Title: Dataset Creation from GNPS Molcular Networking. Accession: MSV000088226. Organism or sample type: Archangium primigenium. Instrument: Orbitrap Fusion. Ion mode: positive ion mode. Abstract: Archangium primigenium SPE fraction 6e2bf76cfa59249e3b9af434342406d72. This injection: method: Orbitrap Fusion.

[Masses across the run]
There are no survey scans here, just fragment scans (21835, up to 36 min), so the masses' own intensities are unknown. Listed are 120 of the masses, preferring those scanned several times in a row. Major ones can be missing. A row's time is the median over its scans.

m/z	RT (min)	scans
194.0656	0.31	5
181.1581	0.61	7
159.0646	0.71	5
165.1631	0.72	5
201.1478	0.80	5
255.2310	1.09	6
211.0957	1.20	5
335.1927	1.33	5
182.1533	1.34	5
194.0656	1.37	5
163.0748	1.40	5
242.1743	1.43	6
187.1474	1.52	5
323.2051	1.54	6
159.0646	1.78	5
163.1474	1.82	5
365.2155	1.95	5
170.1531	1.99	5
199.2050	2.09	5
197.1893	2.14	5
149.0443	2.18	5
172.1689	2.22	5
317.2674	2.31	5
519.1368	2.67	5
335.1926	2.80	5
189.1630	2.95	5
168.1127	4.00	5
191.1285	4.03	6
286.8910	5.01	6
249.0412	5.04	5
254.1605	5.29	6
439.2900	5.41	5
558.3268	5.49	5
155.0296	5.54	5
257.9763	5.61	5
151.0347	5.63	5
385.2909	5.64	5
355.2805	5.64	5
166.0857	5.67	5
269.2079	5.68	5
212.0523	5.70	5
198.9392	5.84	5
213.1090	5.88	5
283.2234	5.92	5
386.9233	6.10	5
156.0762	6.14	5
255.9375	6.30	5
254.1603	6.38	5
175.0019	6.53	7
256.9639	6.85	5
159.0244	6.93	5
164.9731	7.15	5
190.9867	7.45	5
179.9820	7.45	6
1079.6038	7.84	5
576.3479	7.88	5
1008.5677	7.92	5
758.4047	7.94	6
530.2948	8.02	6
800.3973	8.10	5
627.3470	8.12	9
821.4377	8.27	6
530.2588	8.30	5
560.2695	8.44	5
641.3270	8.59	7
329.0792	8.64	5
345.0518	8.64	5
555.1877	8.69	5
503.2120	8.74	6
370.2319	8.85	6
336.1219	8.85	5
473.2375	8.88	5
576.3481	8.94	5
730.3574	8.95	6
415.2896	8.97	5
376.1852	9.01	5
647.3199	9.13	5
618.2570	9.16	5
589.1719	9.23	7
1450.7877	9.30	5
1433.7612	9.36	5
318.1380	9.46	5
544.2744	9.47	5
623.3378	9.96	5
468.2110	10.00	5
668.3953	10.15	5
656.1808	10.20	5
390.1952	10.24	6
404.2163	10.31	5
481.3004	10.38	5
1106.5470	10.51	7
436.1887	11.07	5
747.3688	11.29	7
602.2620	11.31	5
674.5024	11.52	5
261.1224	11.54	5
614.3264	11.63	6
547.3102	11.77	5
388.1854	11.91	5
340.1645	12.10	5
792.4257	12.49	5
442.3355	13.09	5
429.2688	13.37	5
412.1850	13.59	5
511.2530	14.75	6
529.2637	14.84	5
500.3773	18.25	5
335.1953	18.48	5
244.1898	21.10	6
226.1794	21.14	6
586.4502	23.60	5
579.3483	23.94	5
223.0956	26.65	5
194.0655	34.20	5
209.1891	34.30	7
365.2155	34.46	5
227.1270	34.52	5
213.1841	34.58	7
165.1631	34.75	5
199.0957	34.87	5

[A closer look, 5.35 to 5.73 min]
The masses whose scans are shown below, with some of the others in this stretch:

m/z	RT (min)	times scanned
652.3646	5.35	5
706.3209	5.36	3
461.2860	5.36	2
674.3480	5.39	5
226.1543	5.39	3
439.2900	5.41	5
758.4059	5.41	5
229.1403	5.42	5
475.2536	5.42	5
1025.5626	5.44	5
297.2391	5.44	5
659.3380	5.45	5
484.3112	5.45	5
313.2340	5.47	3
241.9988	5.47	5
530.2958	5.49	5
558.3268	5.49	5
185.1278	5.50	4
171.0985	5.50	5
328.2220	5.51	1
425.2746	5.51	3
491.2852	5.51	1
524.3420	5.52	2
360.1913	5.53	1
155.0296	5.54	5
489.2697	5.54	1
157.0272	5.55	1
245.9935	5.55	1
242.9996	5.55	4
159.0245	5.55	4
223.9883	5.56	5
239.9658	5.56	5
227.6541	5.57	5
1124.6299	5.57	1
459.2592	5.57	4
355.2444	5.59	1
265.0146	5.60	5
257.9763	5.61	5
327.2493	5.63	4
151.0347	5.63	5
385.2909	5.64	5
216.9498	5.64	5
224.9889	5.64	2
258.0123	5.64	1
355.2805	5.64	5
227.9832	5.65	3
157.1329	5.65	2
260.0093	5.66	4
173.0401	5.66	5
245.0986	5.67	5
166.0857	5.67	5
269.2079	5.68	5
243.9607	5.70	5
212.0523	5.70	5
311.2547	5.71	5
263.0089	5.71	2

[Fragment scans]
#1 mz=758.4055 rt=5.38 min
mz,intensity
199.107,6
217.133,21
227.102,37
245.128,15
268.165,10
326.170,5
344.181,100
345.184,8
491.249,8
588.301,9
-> C37H56N7O10+; most likely C37H55N7O10 as [M+H]+. No structure assigned. (p = 0.87). Likely class: Carboxylic acids and derivatives.
Candidates for C37H55N7O10 [M+H]+, with the chance of each:
  CC(NC(=O)C(N)C(C)C)C(=O)N1CCCC1C(=O)NC(Cc1ccccc1)C(=O)N1CCCC1C(=O)NC(CCC(=O)O)C(=O)NC(C(=O)O)C(C)C (in silico), p=0.22
  none of these, p=0.78
Assigned peaks:
  199.107 C9H15N2O3+
  217.133 C13H17N2O+
  227.102 C10H15N2O4+
  245.128 C14H17N2O2+
  268.165 C13H22N3O3+
  326.170 C15H24N3O5+
  344.181 C15H26N3O6+
  491.249 C24H35N4O7+
  588.301 C29H42N5O8+

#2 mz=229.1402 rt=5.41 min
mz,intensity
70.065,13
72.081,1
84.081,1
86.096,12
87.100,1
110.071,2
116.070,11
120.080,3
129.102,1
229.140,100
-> Small ions: 120.080 C8H10N+, 110.071 C5H8N3+, 86.096 C5H12N+, 84.081 C5H10N+, 72.081 C4H10N+, 70.065 C4H8N+. Often a marker: 120.080 (phenylalanine immonium), 86.096 (leucine or isoleucine immonium), 70.065 (proline immonium); isomers are possible.

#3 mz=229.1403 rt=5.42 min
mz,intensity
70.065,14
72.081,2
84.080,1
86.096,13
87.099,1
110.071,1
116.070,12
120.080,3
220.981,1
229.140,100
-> Small ions: 120.080 C8H10N+, 110.071 C5H8N3+, 86.096 C5H12N+, 84.080 C5H10N+, 72.081 C4H10N+, 70.065 C4H8N+. Often a marker: 120.080 (phenylalanine immonium), 86.096 (leucine or isoleucine immonium), 70.065 (proline immonium); isomers are possible.

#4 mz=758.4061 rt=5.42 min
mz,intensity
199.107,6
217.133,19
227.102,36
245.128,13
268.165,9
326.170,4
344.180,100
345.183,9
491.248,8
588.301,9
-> C37H56N7O10+; most likely C37H55N7O10 as [M+H]+. No structure assigned. (p = 0.87). Likely class: Carboxylic acids and derivatives.
Candidates for C37H55N7O10 [M+H]+, with the chance of each:
  CC(NC(=O)C(N)C(C)C)C(=O)N1CCCC1C(=O)NC(Cc1ccccc1)C(=O)N1CCCC1C(=O)NC(CCC(=O)O)C(=O)NC(C(=O)O)C(C)C (in silico), p=0.22
  none of these, p=0.78
Assigned peaks:
  199.107 C9H15N2O3+
  217.133 C13H17N2O+
  227.102 C10H15N2O4+
  245.128 C14H17N2O2+
  268.165 C13H22N3O3+
  326.170 C15H24N3O5+
  344.180 C15H26N3O6+
  491.248 C24H35N4O7+
  588.301 C29H42N5O8+

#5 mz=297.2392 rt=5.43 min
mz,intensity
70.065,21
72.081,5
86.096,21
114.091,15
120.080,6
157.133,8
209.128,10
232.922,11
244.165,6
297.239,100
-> Small ions: 86.096 C5H12N+, 72.081 C4H10N+, 70.065 C4H8N+. Often a marker: 86.096 (leucine or isoleucine immonium), 70.065 (proline immonium); isomers are possible.

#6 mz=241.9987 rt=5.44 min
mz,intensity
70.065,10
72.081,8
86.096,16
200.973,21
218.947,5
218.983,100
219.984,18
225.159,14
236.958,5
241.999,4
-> Reads as inorganic or metal-containing ion. (p = 0.80)

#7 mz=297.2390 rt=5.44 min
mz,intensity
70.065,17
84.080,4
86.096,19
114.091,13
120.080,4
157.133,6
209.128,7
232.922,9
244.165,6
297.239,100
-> Small ions: 86.096 C5H12N+, 84.080 C5H10N+, 70.065 C4H8N+. Often a marker: 86.096 (leucine or isoleucine immonium), 84.080 (lysine or pipecolate immonium), 70.065 (proline immonium); isomers are possible.

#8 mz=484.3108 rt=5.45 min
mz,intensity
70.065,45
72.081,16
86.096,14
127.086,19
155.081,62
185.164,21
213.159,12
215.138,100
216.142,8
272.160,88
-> Tentatively CC(C)CC(NC(=O)C(N)C(C)C)C(=O)NCC(=O)N1CCCC1C(=O)NC(C(=O)O)C(C)C or a related isomer (C23H41N5O6, [M+H]+). (p = 0.52). Likely class: Polypeptides.
Candidates for C23H41N5O6 [M+H]+, with the chance of each:
  CC(C)CC(NC(=O)C(N)C(C)C)C(=O)NCC(=O)N1CCCC1C(=O)NC(C(=O)O)C(C)C, p=0.28
  CCC(C)C(NC(=O)C(N)C(C)C)C(=O)NCC(=O)N1CCCC1C(=O)NC(C(=O)O)C(C)C (in silico), p=0.04
  CCC(C)C(N)C(=O)NC(C(=O)NCC(=O)N1CCCC1C(=O)NC(C(=O)O)C(C)C)C(C)C (in silico), p=0.04
  none of these, p=0.64
Assigned peaks:
  70.065 C4H8N+
  72.081 C4H10N+
  86.096 C5H12N+
  127.086 C6H11N2O+
  155.081 C7H11N2O2+
  185.164 C10H21N2O+
  213.159 C11H21N2O2+
  215.138 C10H19N2O3+
  272.160 C12H22N3O4+

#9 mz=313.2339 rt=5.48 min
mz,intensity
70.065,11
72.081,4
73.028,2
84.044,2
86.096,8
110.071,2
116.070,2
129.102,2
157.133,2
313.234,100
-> Small ions: 110.071 C5H8N3+, 86.096 C5H12N+, 84.044 C4H6NO+, 73.028 C3H5O2+, 72.081 C4H10N+, 70.065 C4H8N+. Often a marker: 110.071 (histidine immonium), 86.096 (leucine or isoleucine immonium), 70.065 (proline immonium); isomers are possible.

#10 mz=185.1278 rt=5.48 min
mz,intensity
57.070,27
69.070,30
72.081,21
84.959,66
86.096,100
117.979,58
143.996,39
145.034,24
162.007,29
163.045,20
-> Tentative composition C9H17N2O2+. (p = 0.81). Likely class: Carboxylic acids and derivatives.
Assigned peaks:
  57.070 C4H9+
  69.070 C5H9+
  72.081 C4H10N+
  86.096 C5H12N+

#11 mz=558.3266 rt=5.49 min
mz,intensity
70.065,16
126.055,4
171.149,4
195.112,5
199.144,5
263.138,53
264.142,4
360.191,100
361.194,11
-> Tentatively CC(C)C(N)C(=O)NC(C(=O)N1CCCC1C(=O)N1CCCC1C(=O)NC(Cc1ccccc1)C(=O)O)C(C)C or a related isomer (C29H43N5O6, [M+H]+). (p = 0.53). Likely class: Polypeptides.
Candidates for C29H43N5O6 [M+H]+, with the chance of each:
  CC(C)C(N)C(=O)NC(C(=O)N1CCCC1C(=O)N1CCCC1C(=O)NC(Cc1ccccc1)C(=O)O)C(C)C, p=0.47
  none of these, p=0.53
Assigned peaks:
  70.065 C4H8N+
  126.055 C6H8NO2+
  171.149 C9H19N2O+
  195.112 C10H15N2O2+
  199.144 C10H19N2O2+
  263.138 C14H19N2O3+
  360.191 C19H26N3O4+

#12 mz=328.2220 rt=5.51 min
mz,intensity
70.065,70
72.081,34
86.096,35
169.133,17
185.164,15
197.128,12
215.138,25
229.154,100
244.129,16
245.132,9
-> C16H30N3O4+; most likely C16H29N3O4 as [M+H]+. No structure assigned. (p = 0.98). Likely class: Carboxylic acids and derivatives.
Candidates for C16H29N3O4 [M+H]+, with the chance of each:
  Diprotin B, CC(C)CC(NC(=O)C1CCCN1C(=O)C(N)C(C)C)C(=O)O, p=0.18
  CCC(C)C(NC(=O)C1CCCN1C(=O)C(N)C(C)C)C(=O)O, p=0.13
  none of these, p=0.69
Assigned peaks:
  70.065 C4H8N+
  72.081 C4H10N+
  86.096 C5H12N+
  169.133 C9H17N2O+
  185.164 C10H21N2O+
  197.128 C10H17N2O2+
  215.138 C10H19N2O3+
  229.154 C11H21N2O3+
  244.129 C10H18N3O4+

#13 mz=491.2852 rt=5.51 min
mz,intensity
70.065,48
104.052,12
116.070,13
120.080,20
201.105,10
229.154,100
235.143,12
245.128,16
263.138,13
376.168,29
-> C25H39N4O6+; most likely C25H38N4O6 as [M+H]+. No structure assigned. (p = 0.77).
Assigned peaks:
  70.065 C4H8N+
  116.070 C5H10NO2+
  120.080 C8H10N+
  229.154 C11H21N2O3+
  235.143 C13H19N2O2+
  245.128 C14H17N2O2+
  263.138 C14H19N2O3+

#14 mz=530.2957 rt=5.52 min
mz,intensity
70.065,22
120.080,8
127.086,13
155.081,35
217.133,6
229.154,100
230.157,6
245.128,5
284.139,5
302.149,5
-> Tentatively CCC(C)C(NC(=O)C1CCCN1C(=O)C(Cc1ccccc1)NC(=O)C1CCCN1C(=O)CN)C(=O)O or a related isomer (C27H39N5O6, [M+H]+). (p = 0.53). Likely class: Polypeptides.
Candidates for C27H39N5O6 [M+H]+, with the chance of each:
  CCC(C)C(NC(=O)C1CCCN1C(=O)C(Cc1ccccc1)NC(=O)C1CCCN1C(=O)CN)C(=O)O, p=0.31
  CC(C)CC(NC(=O)C1CCCN1C(=O)C(Cc1ccccc1)NC(=O)C1CCCN1C(=O)CN)C(=O)O, p=0.21
  none of these, p=0.48
Assigned peaks:
  70.065 C4H8N+
  120.080 C8H10N+
  127.086 C6H11N2O+
  155.081 C7H11N2O2+
  217.133 C13H17N2O+
  229.154 C11H21N2O3+
  245.128 C14H17N2O2+
  284.139 C16H18N3O2+
  302.149 C16H20N3O3+

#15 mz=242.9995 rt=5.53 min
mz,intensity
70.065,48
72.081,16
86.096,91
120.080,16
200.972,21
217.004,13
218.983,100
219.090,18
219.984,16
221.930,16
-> No annotation.

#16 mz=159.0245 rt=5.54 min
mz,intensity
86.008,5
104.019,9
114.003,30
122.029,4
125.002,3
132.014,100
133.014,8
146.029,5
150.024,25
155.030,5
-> Losses from the precursor: HCN to 132.014, CH3NO to 114.003.

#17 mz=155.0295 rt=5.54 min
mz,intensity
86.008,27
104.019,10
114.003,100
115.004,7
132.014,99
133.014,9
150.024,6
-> Likely magnesium adduct ion: MgC4H7N2O3+. This scan alone may not settle the call. (p = 0.72)

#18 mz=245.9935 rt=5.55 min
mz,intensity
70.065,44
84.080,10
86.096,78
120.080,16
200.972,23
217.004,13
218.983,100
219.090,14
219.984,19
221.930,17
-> Losses from the precursor: HCN to 218.983, CH3NO to 200.972.

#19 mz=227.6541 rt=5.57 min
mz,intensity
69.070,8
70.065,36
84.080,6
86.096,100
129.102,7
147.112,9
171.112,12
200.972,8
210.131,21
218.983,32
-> No annotation.

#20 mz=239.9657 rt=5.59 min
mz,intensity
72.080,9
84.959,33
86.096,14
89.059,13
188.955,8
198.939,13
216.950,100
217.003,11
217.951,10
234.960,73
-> Likely calcium adduct ion: CaC3H6NO9+. (p = 0.56)

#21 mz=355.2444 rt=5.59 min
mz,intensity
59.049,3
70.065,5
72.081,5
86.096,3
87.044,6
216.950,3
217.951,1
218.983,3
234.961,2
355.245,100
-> Small ions: 87.044 C4H7O2+, 86.096 C5H12N+, 72.081 C4H10N+, 70.065 C4H8N+, 59.049 C3H7O+. Often a marker: 86.096 (leucine or isoleucine immonium), 70.065 (proline immonium); isomers are possible.

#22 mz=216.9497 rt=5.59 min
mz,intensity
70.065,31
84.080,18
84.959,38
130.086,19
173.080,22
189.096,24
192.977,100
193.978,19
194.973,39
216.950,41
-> Not annotated.

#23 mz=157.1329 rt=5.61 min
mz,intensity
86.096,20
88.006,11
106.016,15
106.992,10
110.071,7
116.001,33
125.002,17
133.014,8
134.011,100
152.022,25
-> Tentative composition C8H17N2O+. This spectrum alone may not be enough to confirm it. Much of the strong signal is not assigned to this ion.

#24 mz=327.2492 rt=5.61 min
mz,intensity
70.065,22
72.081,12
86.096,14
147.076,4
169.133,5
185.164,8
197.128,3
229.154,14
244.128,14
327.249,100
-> Small ions: 86.096 C5H12N+, 72.081 C4H10N+, 70.065 C4H8N+. Often a marker: 86.096 (leucine or isoleucine immonium), 70.065 (proline immonium); isomers are possible.

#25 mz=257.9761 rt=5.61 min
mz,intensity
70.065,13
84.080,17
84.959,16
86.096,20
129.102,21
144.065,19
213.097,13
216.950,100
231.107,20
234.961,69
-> Not annotated.

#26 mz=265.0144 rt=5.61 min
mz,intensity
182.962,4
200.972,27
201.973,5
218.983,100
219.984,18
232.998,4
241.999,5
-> Reads as inorganic or metal-containing ion. (p = 0.80)

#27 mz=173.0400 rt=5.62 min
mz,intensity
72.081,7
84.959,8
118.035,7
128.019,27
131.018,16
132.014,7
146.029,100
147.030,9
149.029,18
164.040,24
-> Likely magnesium adduct ion: MgC4H9N2O4+. (p = 0.68)

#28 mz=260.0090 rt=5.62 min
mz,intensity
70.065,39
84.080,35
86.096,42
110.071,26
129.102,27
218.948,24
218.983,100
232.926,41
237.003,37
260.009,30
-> Unassigned.

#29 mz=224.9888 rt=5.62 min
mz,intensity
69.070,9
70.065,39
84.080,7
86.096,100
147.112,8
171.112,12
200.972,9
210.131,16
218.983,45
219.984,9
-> No annotation.

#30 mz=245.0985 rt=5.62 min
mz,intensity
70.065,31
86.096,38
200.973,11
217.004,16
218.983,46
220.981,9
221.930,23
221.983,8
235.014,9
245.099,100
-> No confident match or formula.

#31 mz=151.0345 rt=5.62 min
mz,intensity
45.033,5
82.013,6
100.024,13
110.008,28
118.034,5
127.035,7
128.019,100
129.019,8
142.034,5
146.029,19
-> Likely magnesium adduct ion: MgC5H7N2O2+. (p = 0.56)

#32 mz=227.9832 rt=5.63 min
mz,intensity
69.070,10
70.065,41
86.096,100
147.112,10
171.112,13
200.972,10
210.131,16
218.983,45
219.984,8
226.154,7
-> No confident match or formula.

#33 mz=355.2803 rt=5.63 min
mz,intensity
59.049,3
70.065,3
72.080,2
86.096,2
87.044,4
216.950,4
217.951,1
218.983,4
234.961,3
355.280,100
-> Small ions: 87.044 C4H7O2+, 86.096 C5H12N+, 72.080 C4H10N+, 70.065 C4H8N+, 59.049 C3H7O+. Often a marker: 86.096 (leucine or isoleucine immonium), 70.065 (proline immonium); isomers are possible.

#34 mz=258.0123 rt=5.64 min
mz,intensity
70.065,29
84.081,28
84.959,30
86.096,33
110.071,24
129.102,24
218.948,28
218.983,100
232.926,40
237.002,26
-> No confident match or formula.

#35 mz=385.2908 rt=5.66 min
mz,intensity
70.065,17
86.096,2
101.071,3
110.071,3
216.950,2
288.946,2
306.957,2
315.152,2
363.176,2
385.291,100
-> Small ions: 110.071 C5H8N3+, 101.071 C4H9N2O+, 86.096 C5H12N+, 70.065 C4H8N+. Often a marker: 110.071 (histidine immonium), 70.065 (proline immonium); isomers are possible.

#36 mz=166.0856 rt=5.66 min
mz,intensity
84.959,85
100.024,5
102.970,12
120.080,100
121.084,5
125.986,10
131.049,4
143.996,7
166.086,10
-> [M+H]+ of C9H11NO2, probably Phenylalanine, NC(Cc1ccccc1)C(=O)O. (p = 0.86). Likely class: Carboxylic acids and derivatives. This scan alone may not settle the call.
Candidates for C9H11NO2 [M+H]+, with the chance of each:
  Phenylalanine, NC(Cc1ccccc1)C(=O)O, p=0.86
  none of these, p=0.14
Assigned peaks:
  120.080 C8H10N+ phenylalanine immonium
  131.049 C9H7O+
  166.086 precursor

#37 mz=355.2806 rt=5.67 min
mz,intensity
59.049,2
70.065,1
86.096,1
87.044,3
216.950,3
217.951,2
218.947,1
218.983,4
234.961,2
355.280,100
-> Small ions: 87.044 C4H7O2+, 86.096 C5H12N+, 70.065 C4H8N+, 59.049 C3H7O+. Often a marker: 86.096 (leucine or isoleucine immonium), 70.065 (proline immonium); isomers are possible.

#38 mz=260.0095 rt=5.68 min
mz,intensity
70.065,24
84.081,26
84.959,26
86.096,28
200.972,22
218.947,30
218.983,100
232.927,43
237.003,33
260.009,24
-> No confident match or formula.

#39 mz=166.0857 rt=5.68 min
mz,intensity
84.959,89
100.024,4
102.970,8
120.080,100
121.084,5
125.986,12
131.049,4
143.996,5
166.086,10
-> [M+H]+ of C9H11NO2, probably Phenylalanine, NC(Cc1ccccc1)C(=O)O.

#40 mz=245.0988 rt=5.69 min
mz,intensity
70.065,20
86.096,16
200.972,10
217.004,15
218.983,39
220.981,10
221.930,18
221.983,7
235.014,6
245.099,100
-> Small ions: 86.096 C5H12N+, 70.065 C4H8N+. Often a marker: 86.096 (leucine or isoleucine immonium), 70.065 (proline immonium); isomers are possible.

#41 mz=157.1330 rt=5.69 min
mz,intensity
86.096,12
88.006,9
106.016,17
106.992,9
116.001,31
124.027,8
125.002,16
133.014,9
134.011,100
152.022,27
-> Tentative composition C8H17N2O+. This spectrum alone may not be enough to confirm it. Much of the strong signal is not assigned to this ion.

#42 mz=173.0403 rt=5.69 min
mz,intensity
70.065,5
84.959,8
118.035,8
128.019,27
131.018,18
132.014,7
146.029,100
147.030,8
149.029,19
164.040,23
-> Likely magnesium adduct ion: MgC4H9N2O4+. (p = 0.68)

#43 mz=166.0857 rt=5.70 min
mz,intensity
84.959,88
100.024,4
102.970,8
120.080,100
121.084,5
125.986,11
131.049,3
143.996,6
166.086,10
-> [M+H]+ of C9H11NO2, probably Phenylalanine, NC(Cc1ccccc1)C(=O)O. (p = 0.82).
Candidates for C9H11NO2 [M+H]+, with the chance of each:
  Phenylalanine, NC(Cc1ccccc1)C(=O)O, p=0.82
  none of these, p=0.18
Assigned peaks:
  120.080 C8H10N+ phenylalanine immonium
  166.086 precursor

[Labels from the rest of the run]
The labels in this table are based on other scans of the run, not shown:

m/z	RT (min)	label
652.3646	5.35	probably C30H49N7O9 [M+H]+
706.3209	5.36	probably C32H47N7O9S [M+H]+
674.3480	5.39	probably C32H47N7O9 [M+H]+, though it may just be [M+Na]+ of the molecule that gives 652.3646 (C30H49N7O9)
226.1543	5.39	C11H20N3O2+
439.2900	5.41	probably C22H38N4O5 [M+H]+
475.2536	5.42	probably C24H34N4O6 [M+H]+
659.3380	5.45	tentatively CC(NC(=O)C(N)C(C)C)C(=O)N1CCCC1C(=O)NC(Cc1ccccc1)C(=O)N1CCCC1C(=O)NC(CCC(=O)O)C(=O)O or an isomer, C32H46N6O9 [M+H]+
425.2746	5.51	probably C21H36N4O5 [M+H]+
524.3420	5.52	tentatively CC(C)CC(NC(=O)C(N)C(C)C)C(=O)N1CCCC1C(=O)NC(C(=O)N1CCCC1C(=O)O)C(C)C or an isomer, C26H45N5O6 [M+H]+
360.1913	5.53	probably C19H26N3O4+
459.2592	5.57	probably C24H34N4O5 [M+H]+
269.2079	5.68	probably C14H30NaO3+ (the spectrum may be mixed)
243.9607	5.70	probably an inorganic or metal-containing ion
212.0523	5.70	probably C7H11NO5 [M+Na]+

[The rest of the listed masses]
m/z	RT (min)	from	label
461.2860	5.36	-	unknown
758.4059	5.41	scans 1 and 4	probably C37H55N7O10 [M+H]+
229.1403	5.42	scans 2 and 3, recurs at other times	unknown (perhaps background, or a peak's tail)
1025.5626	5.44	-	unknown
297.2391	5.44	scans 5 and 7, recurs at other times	unknown (perhaps background, or a peak's tail)
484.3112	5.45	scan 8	tentatively CC(C)CC(NC(=O)C(N)C(C)C)C(=O)NCC(=O)N1CCCC1C(=O)NC(C(=O)O)C(C)C or an isomer, C23H41N5O6 [M+H]+
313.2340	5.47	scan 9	unknown
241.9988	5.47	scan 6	probably an inorganic or metal-containing ion
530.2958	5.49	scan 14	tentatively CCC(C)C(NC(=O)C1CCCN1C(=O)C(Cc1ccccc1)NC(=O)C1CCCN1C(=O)CN)C(=O)O or an isomer, C27H39N5O6 [M+H]+
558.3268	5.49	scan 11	tentatively CC(C)C(N)C(=O)NC(C(=O)N1CCCC1C(=O)N1CCCC1C(=O)NC(Cc1ccccc1)C(=O)O)C(C)C or an isomer, C29H43N5O6 [M+H]+
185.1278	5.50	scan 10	tentatively C9H17N2O2+
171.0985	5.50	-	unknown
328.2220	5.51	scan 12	probably C16H29N3O4 [M+H]+
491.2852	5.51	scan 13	probably C25H38N4O6 [M+H]+
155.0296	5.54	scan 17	probably a magnesium adduct ion
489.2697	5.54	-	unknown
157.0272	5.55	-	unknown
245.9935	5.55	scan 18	unknown
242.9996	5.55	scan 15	unknown
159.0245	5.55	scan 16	unknown
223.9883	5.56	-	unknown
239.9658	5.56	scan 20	probably a calcium adduct ion
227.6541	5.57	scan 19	unknown
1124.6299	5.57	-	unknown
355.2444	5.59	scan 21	unknown
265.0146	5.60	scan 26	probably an inorganic or metal-containing ion
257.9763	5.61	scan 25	unknown
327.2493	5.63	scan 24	unknown
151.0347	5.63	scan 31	probably a magnesium adduct ion
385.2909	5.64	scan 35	unknown
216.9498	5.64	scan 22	unknown
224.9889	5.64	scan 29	unknown
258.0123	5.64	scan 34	unknown
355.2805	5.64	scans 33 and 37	unknown
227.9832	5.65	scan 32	unknown
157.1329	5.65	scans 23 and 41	tentatively C8H17N2O+ (the spectrum may be mixed)
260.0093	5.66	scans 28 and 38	unknown
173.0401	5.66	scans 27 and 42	probably a magnesium adduct ion
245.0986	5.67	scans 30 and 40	unknown
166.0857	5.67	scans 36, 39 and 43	likely Phenylalanine, C9H11NO2 [M+H]+
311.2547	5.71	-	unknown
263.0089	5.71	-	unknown